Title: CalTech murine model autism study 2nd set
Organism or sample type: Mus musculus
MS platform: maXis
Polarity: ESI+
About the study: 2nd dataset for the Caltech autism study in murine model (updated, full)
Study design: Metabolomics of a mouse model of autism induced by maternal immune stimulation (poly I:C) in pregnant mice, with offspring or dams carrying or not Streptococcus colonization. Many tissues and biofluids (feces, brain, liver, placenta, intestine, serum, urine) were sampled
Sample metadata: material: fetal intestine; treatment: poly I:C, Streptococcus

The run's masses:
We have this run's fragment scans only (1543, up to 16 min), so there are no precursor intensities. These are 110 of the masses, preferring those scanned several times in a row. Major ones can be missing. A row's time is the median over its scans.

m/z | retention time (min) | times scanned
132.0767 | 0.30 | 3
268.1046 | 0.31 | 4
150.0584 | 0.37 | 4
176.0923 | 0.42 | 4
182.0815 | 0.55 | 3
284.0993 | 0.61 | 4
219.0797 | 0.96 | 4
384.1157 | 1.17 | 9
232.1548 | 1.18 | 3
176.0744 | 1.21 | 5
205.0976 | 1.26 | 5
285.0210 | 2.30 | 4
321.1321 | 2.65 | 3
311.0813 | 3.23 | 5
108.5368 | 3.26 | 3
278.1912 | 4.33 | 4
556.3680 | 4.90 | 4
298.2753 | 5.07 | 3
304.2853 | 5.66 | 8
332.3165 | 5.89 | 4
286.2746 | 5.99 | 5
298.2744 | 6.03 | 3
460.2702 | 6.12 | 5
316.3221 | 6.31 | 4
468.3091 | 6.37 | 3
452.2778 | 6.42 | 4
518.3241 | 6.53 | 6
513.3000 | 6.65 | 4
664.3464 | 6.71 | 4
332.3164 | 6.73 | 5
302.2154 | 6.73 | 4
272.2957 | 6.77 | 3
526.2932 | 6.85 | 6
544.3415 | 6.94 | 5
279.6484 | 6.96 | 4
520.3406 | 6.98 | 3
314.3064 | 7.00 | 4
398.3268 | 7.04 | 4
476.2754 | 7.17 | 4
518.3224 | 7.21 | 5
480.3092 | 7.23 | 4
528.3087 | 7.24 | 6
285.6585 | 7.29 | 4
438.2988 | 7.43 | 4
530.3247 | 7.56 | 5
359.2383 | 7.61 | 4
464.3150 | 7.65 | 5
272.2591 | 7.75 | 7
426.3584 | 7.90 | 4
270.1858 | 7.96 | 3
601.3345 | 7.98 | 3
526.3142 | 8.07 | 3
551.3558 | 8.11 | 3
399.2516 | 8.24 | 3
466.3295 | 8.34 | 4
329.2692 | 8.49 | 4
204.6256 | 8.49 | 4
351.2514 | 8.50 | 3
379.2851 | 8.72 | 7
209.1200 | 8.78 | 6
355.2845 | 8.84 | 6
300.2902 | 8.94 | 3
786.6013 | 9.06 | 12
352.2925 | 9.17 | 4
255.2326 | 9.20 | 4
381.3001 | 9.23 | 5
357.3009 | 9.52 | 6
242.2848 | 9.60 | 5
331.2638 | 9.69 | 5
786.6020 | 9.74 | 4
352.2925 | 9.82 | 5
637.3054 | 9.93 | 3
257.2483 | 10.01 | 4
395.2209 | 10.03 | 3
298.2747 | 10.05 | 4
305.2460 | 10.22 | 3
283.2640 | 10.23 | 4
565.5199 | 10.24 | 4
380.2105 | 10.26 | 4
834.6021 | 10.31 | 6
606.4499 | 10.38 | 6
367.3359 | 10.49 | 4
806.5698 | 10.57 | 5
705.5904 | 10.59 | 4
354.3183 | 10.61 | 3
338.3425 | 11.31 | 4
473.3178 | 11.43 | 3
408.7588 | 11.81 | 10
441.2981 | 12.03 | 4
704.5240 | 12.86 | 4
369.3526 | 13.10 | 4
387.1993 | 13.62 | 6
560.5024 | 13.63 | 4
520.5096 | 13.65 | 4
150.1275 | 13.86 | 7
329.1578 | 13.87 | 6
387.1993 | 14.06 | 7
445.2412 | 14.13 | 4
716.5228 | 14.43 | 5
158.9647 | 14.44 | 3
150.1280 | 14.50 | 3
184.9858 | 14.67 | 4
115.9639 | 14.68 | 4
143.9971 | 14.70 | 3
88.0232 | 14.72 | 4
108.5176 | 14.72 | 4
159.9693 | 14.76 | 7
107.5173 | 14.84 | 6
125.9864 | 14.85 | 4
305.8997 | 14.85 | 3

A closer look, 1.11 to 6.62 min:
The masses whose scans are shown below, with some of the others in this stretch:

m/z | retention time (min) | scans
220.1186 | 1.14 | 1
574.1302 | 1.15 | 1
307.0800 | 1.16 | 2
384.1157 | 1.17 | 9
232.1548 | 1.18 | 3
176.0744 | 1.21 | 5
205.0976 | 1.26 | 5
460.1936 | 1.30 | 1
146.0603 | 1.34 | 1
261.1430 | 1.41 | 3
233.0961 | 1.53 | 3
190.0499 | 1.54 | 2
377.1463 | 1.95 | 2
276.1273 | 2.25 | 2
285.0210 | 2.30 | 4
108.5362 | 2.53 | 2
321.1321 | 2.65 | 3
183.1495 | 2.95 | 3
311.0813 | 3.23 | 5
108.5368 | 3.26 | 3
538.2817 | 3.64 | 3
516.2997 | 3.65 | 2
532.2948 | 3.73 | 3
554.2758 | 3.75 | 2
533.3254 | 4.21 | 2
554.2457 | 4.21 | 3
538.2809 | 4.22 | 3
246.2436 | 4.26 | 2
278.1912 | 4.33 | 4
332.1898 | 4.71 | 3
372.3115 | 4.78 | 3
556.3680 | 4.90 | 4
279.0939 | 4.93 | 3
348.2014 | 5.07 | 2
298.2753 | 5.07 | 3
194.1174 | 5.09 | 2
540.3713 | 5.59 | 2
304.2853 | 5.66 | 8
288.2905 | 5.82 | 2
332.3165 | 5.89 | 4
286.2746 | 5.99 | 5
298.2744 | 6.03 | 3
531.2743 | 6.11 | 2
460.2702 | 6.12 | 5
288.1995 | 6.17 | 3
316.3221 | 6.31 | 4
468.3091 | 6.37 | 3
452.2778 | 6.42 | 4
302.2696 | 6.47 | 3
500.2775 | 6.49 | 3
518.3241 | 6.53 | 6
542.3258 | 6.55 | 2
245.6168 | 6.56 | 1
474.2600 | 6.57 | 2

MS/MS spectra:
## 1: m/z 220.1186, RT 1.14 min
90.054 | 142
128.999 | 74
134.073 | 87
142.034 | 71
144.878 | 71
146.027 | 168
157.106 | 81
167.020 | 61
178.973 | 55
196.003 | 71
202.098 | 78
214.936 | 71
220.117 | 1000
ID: The ion is C9H18NO5+. This scan alone may not settle the call.

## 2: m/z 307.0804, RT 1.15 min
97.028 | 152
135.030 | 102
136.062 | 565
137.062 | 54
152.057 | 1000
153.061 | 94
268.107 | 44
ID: Small ions: 136.062 C5H6N5+, 135.030 C5H3N4O+. Possible markers: 136.062 (protonated adenine). Formula: undetermined. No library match.

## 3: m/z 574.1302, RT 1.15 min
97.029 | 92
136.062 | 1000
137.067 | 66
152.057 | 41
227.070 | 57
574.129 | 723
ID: Ion formula probably C19H25N7O12P+. (p = 0.73).
Peaks: m/z 97.029 C5H5O2+; m/z 152.057 C5H6N5O+; m/z 574.129 precursor
Ranked candidates for C19H24N7O12P [M+H]+: Nc1ncnc2c1ncn2C1OC(CO)C(OP(=O)(O)OCC2OC(n3ccc(=O)[nH]c3=O)C(O)C2O)C1O (0.09); Nc1ncnc2c1ncn2C1OC(CC2(n3ccc(=O)[nH]c3=O)OC(COP(=O)(O)O)C(O)C2O)C(O)C1O (0.06); Nc1ncnc2c1ncn2C1OC(CC2(CO)OC(n3ccc(=O)[nH]c3=O)C(O)C2OP(=O)(O)O)C(O)C1O (0.06); Uridylyladenosine, Nc1ncnc2c1ncn2C1OC(COP(=O)(O)OC2C(CO)OC(n3ccc(=O)[nH]c3=O)C2O)C(O)C1O (0.05); other (0.74)

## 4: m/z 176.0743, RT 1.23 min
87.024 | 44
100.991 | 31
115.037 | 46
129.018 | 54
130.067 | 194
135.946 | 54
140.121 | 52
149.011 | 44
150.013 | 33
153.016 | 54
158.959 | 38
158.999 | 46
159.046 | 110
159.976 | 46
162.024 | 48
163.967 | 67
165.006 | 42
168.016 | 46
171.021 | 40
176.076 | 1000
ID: The ion is C7H14NO2S+. This scan alone may not settle the call.

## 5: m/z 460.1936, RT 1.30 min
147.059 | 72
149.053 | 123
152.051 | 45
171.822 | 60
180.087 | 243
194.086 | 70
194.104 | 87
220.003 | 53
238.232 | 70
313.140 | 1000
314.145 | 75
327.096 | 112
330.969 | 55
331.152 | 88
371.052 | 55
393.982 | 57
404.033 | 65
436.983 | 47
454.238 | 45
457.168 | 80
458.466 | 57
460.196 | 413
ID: [M+H]+ of C20H25N7O6; best candidate, uncertain: 5-methyltetrahydrofolic acid, CN1c2c(nc(N)[nH]c2=O)NCC1CNc1ccc(C(=O)NC(CCC(=O)O)C(=O)O)cc1. (p = 0.56). Class: Carboxylic acids and derivatives.
Peaks: m/z 327.096 C15H13N5O4+•; m/z 331.152 C15H19N6O3+; m/z 460.196 precursor
Ranked candidates for C20H25N7O6 [M+H]+: 5-methyltetrahydrofolic acid, CN1c2c(nc(N)[nH]c2=O)NCC1CNc1ccc(C(=O)NC(CCC(=O)O)C(=O)O)cc1 (0.56); Nc1nc2c(c(=O)[nH]1)NC(CCNc1ccc(C(=O)NC(CCC(=O)O)C(=O)O)cc1)CN2 (0.17); other (0.27)

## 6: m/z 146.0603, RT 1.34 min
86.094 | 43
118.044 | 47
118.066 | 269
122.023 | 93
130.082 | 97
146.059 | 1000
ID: The ion is C9H8NO+. Possibly formed in the source.

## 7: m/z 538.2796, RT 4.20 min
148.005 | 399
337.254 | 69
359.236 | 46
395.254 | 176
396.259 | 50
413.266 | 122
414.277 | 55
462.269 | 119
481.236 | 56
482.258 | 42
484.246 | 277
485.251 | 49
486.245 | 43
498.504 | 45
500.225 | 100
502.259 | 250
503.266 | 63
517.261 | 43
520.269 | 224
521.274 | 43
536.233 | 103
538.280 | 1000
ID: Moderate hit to Taurocholic acid, CC(CCC(O)=NCCS(=O)(=O)O)C1CCC2C3C(O)CC4CC(O)CCC4(C)C3CC(O)C12C; C26H45NO7S as [M+Na]+. The formula is firmer than the structure.
Peaks: m/z 148.005 C2H7NNaO3S+; m/z 413.266 C24H38NaO4+; m/z 462.269 C26H40NO4S+; m/z 520.269 C26H43NNaO6S+; m/z 538.280 precursor

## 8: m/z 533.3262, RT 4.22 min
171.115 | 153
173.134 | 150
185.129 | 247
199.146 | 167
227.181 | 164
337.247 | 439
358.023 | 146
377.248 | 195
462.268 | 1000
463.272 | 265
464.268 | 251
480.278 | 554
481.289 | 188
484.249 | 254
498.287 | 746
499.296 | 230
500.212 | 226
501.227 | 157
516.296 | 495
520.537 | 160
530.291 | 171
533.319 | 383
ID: Appears at about the same time as scan 7, and the two masses fit one molecule, C26H45NO7S, as [M+Na]+ there and [M+NH4]+ here. Likely Taurocholic acid, CC(CCC(=O)NCCS(=O)(=O)O)C1CCC2C3C(O)CC4CC(O)CCC4(C)C3CC(O)C12C or a close isomer (C26H45NO7S, [M+NH4]+). (p = 0.77).
Peaks: m/z 173.134 C13H17+; m/z 185.129 C9H17N2O2+; m/z 377.248 C18H37N2O4S+; m/z 462.268 C26H40NO4S+; m/z 464.268 C22H42NO7S+; m/z 480.278 C26H42NO5S+; m/z 498.287 C26H44NO6S+; m/z 499.296 C26H45NO6S+•
Ranked candidates for C26H45NO7S [M+NH4]+: Taurocholic acid, CC(CCC(=O)NCCS(=O)(=O)O)C1CCC2C3C(O)CC4CC(O)CCC4(C)C3CC(O)C12C (0.20); CC(CCC(=O)NCCS(=O)(=O)O)C1CCC2C3(O)CCC4CC(O)CCC4(C)C3CC(O)C12C (0.09); CC(CCC(=O)NCCS(=O)(=O)O)C1CCC2C3C(O)CC4CC(O)CCC4(C)C3(O)CCC12C (0.05); CC1CC(O)CC2CC(O)C3C(CC(O)C4(C)C(C(C)CCC(=O)NCCS(=O)(=O)O)CCC34)C12 (0.05); CC(CCC(=O)NCCS(=O)(=O)O)C1C(O)CC2C3C(O)CC4CC(O)CCC4(C)C3CCC21C (0.04); other (0.57)

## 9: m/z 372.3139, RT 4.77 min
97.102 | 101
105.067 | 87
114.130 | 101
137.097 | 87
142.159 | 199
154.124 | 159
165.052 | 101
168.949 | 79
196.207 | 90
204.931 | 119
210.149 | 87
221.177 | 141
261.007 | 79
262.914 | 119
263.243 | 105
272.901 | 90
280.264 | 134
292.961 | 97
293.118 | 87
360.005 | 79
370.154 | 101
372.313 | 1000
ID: Small ions: 154.124 C9H16NO+, 142.159 C9H20N+. Formula: undetermined. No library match.

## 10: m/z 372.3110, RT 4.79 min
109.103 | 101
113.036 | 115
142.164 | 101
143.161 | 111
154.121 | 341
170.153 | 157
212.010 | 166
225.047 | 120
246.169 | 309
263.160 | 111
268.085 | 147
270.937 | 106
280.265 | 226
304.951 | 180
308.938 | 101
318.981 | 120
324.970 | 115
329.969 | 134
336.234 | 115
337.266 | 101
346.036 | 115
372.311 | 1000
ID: Ion formula probably C21H42NO4+. Some main peaks are unassigned, so the spectrum may be mixed.

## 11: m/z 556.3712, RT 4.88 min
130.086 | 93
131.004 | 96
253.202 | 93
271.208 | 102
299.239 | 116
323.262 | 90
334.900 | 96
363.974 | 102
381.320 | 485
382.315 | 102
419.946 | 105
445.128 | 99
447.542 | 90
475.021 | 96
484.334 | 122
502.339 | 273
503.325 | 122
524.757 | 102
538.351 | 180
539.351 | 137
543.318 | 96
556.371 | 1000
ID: Mass differences fit 3 H2O to 502.339. Small ions: 130.086 C6H12NO2+. Formula: undetermined. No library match.

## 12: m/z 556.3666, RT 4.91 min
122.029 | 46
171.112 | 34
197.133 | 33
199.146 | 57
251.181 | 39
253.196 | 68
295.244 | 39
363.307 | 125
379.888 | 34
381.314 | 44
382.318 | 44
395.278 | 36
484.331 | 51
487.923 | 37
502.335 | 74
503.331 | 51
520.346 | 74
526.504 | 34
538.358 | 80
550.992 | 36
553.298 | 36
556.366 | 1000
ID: Ion formula probably C30H54NO6S+.

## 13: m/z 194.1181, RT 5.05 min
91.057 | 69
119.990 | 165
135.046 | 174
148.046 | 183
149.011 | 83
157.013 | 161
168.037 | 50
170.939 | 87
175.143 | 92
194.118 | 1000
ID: Ion formula probably C11H16NO2+. This scan alone may not settle the call.

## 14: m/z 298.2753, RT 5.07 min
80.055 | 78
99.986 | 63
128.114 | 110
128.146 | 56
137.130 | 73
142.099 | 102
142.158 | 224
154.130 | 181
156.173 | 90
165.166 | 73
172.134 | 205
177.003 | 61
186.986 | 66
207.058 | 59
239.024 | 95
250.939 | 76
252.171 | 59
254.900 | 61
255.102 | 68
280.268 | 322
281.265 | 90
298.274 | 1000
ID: The ion is C18H36NO2+. This scan alone may not settle the call.

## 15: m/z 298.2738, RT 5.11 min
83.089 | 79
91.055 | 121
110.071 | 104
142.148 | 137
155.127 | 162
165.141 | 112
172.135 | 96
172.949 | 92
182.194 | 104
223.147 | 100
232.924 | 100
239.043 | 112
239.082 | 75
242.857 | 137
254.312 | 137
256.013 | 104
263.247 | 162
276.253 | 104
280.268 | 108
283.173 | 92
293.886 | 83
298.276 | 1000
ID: Ion formula probably C18H36NO2+.

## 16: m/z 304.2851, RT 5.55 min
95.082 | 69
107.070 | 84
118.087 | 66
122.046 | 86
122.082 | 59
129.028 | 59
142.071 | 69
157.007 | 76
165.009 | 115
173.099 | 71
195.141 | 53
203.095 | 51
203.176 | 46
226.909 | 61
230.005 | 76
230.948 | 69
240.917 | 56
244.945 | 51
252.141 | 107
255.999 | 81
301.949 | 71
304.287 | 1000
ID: Ion formula probably C17H38NO3+. This scan alone may not settle the call.

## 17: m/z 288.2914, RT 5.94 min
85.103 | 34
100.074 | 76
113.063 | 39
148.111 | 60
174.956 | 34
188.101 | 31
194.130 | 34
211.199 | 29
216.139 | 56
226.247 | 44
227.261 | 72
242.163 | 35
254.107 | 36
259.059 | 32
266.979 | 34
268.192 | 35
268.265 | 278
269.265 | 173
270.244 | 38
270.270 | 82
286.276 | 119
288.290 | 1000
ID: Ion formula probably C17H38NO2+. This scan alone may not settle the call.

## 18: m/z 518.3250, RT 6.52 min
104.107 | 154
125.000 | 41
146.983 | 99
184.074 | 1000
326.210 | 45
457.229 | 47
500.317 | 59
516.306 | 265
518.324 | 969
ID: Tentatively the lipid LPC 18:3 (C26H48NO7P, [M+H]+). This scan alone may not settle the call. (p = 0.54).
Peaks: m/z 104.107 C5H14NO+; m/z 125.000 C2H6O4P+; m/z 184.074 C5H15NO4P+; m/z 326.210 C14H33NO5P+; m/z 518.324 precursor

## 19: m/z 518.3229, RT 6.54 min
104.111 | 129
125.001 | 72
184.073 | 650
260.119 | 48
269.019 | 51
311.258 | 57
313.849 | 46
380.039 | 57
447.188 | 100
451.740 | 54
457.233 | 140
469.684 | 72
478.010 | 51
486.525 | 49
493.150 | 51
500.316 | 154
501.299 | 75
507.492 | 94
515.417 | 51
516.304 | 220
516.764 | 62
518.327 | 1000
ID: Tentatively the lipid LPC 18:3 (C26H48NO7P, [M+H]+). This scan alone may not settle the call. (p = 0.54).
Peaks: m/z 184.073 C5H15NO4P+; m/z 311.258 C19H35O3+; m/z 500.316 C26H47NO6P+; m/z 501.299 C26H46O7P+; m/z 518.327 precursor

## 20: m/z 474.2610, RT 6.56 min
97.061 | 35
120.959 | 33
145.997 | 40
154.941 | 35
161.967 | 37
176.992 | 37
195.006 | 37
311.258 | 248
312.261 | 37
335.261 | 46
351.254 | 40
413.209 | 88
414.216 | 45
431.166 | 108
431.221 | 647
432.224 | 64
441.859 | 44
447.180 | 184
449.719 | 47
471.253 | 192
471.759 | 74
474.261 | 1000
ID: The ion is C21H42NNaO7P+. This scan alone may not settle the call.

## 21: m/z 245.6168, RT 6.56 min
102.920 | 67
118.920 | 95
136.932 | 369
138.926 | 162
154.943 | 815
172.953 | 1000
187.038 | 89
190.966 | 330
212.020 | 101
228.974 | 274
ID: Likely inorganic or metal-containing ion. (p = 0.80)

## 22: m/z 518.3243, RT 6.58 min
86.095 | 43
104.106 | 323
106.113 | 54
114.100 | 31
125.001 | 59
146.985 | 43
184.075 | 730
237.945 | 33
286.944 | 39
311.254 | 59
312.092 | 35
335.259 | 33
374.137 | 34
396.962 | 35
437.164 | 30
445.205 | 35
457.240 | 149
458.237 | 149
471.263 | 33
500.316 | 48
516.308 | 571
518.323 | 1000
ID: The ion is C26H49NO7P+. This scan alone may not settle the call.

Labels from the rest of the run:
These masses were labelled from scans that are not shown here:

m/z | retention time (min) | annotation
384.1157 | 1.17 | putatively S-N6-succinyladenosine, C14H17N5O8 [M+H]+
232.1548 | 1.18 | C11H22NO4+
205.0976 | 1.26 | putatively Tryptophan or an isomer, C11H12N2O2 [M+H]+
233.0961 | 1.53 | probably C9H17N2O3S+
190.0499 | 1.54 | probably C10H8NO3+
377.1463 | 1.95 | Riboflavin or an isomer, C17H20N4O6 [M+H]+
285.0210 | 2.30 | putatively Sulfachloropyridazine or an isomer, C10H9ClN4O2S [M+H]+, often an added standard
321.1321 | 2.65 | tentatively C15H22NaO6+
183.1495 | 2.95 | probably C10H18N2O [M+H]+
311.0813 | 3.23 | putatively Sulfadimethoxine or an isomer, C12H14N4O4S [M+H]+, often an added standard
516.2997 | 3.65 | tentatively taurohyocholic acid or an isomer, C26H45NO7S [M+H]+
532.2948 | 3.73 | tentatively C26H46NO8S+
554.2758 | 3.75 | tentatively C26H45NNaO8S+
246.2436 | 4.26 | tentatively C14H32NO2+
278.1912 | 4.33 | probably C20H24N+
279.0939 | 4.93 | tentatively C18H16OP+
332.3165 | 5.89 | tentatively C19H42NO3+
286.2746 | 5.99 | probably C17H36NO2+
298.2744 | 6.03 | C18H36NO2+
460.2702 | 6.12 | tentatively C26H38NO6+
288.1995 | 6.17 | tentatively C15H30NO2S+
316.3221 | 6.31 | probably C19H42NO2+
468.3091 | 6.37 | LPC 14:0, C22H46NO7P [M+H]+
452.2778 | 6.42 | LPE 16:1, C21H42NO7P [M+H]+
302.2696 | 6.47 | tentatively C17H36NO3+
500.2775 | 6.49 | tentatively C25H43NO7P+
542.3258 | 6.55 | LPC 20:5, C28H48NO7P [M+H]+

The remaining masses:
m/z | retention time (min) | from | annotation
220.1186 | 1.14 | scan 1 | probably C9H18NO5+
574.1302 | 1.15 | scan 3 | tentatively C19H25N7O12P+
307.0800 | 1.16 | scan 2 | unknown
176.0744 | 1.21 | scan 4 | probably C7H14NO2S+
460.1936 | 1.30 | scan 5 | tentatively 5-methyltetrahydrofolic acid, C20H25N7O6 [M+H]+
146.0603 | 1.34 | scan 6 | probably C9H8NO+
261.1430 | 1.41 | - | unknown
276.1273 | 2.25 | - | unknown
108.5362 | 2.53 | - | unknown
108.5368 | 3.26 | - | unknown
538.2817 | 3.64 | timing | probably [M+Na]+ of the molecule that gives 516.2997 (tentatively taurohyocholic acid or an isomer)
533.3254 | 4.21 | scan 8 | likely Taurocholic acid or an isomer, C26H45NO7S [M+NH4]+
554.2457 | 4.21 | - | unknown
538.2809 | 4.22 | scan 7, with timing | probably [M+Na]+ of the molecule that gives 533.3254 (likely Taurocholic acid or an isomer)
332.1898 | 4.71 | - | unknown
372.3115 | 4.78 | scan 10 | tentatively C21H42NO4+ (the spectrum may be mixed)
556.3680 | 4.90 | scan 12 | tentatively C30H54NO6S+
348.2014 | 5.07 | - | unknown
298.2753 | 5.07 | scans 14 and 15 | probably C18H36NO2+
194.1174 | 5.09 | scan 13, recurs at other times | tentatively C11H16NO2+ (perhaps background, or a peak's tail)
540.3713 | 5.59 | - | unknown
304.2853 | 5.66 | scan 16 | tentatively C17H38NO3+
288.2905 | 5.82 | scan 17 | tentatively C17H38NO2+
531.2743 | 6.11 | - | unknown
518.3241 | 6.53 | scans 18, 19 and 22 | tentatively LPC 18:3, C26H48NO7P [M+H]+
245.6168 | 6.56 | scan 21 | probably an inorganic or metal-containing ion
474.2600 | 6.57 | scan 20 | probably C21H42NNaO7P+

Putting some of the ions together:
- At 3.65 min, 2 masses probably come from one molecule, tentatively taurohyocholic acid or an isomer (C26H45NO7S): 516.2997 [M+H]+ and 538.2817 [M+Na]+.
- At 4.21 min, 2 masses probably come from one molecule, likely Taurocholic acid or an isomer (C26H45NO7S): 533.3254 [M+NH4]+ and 538.2809 [M+Na]+.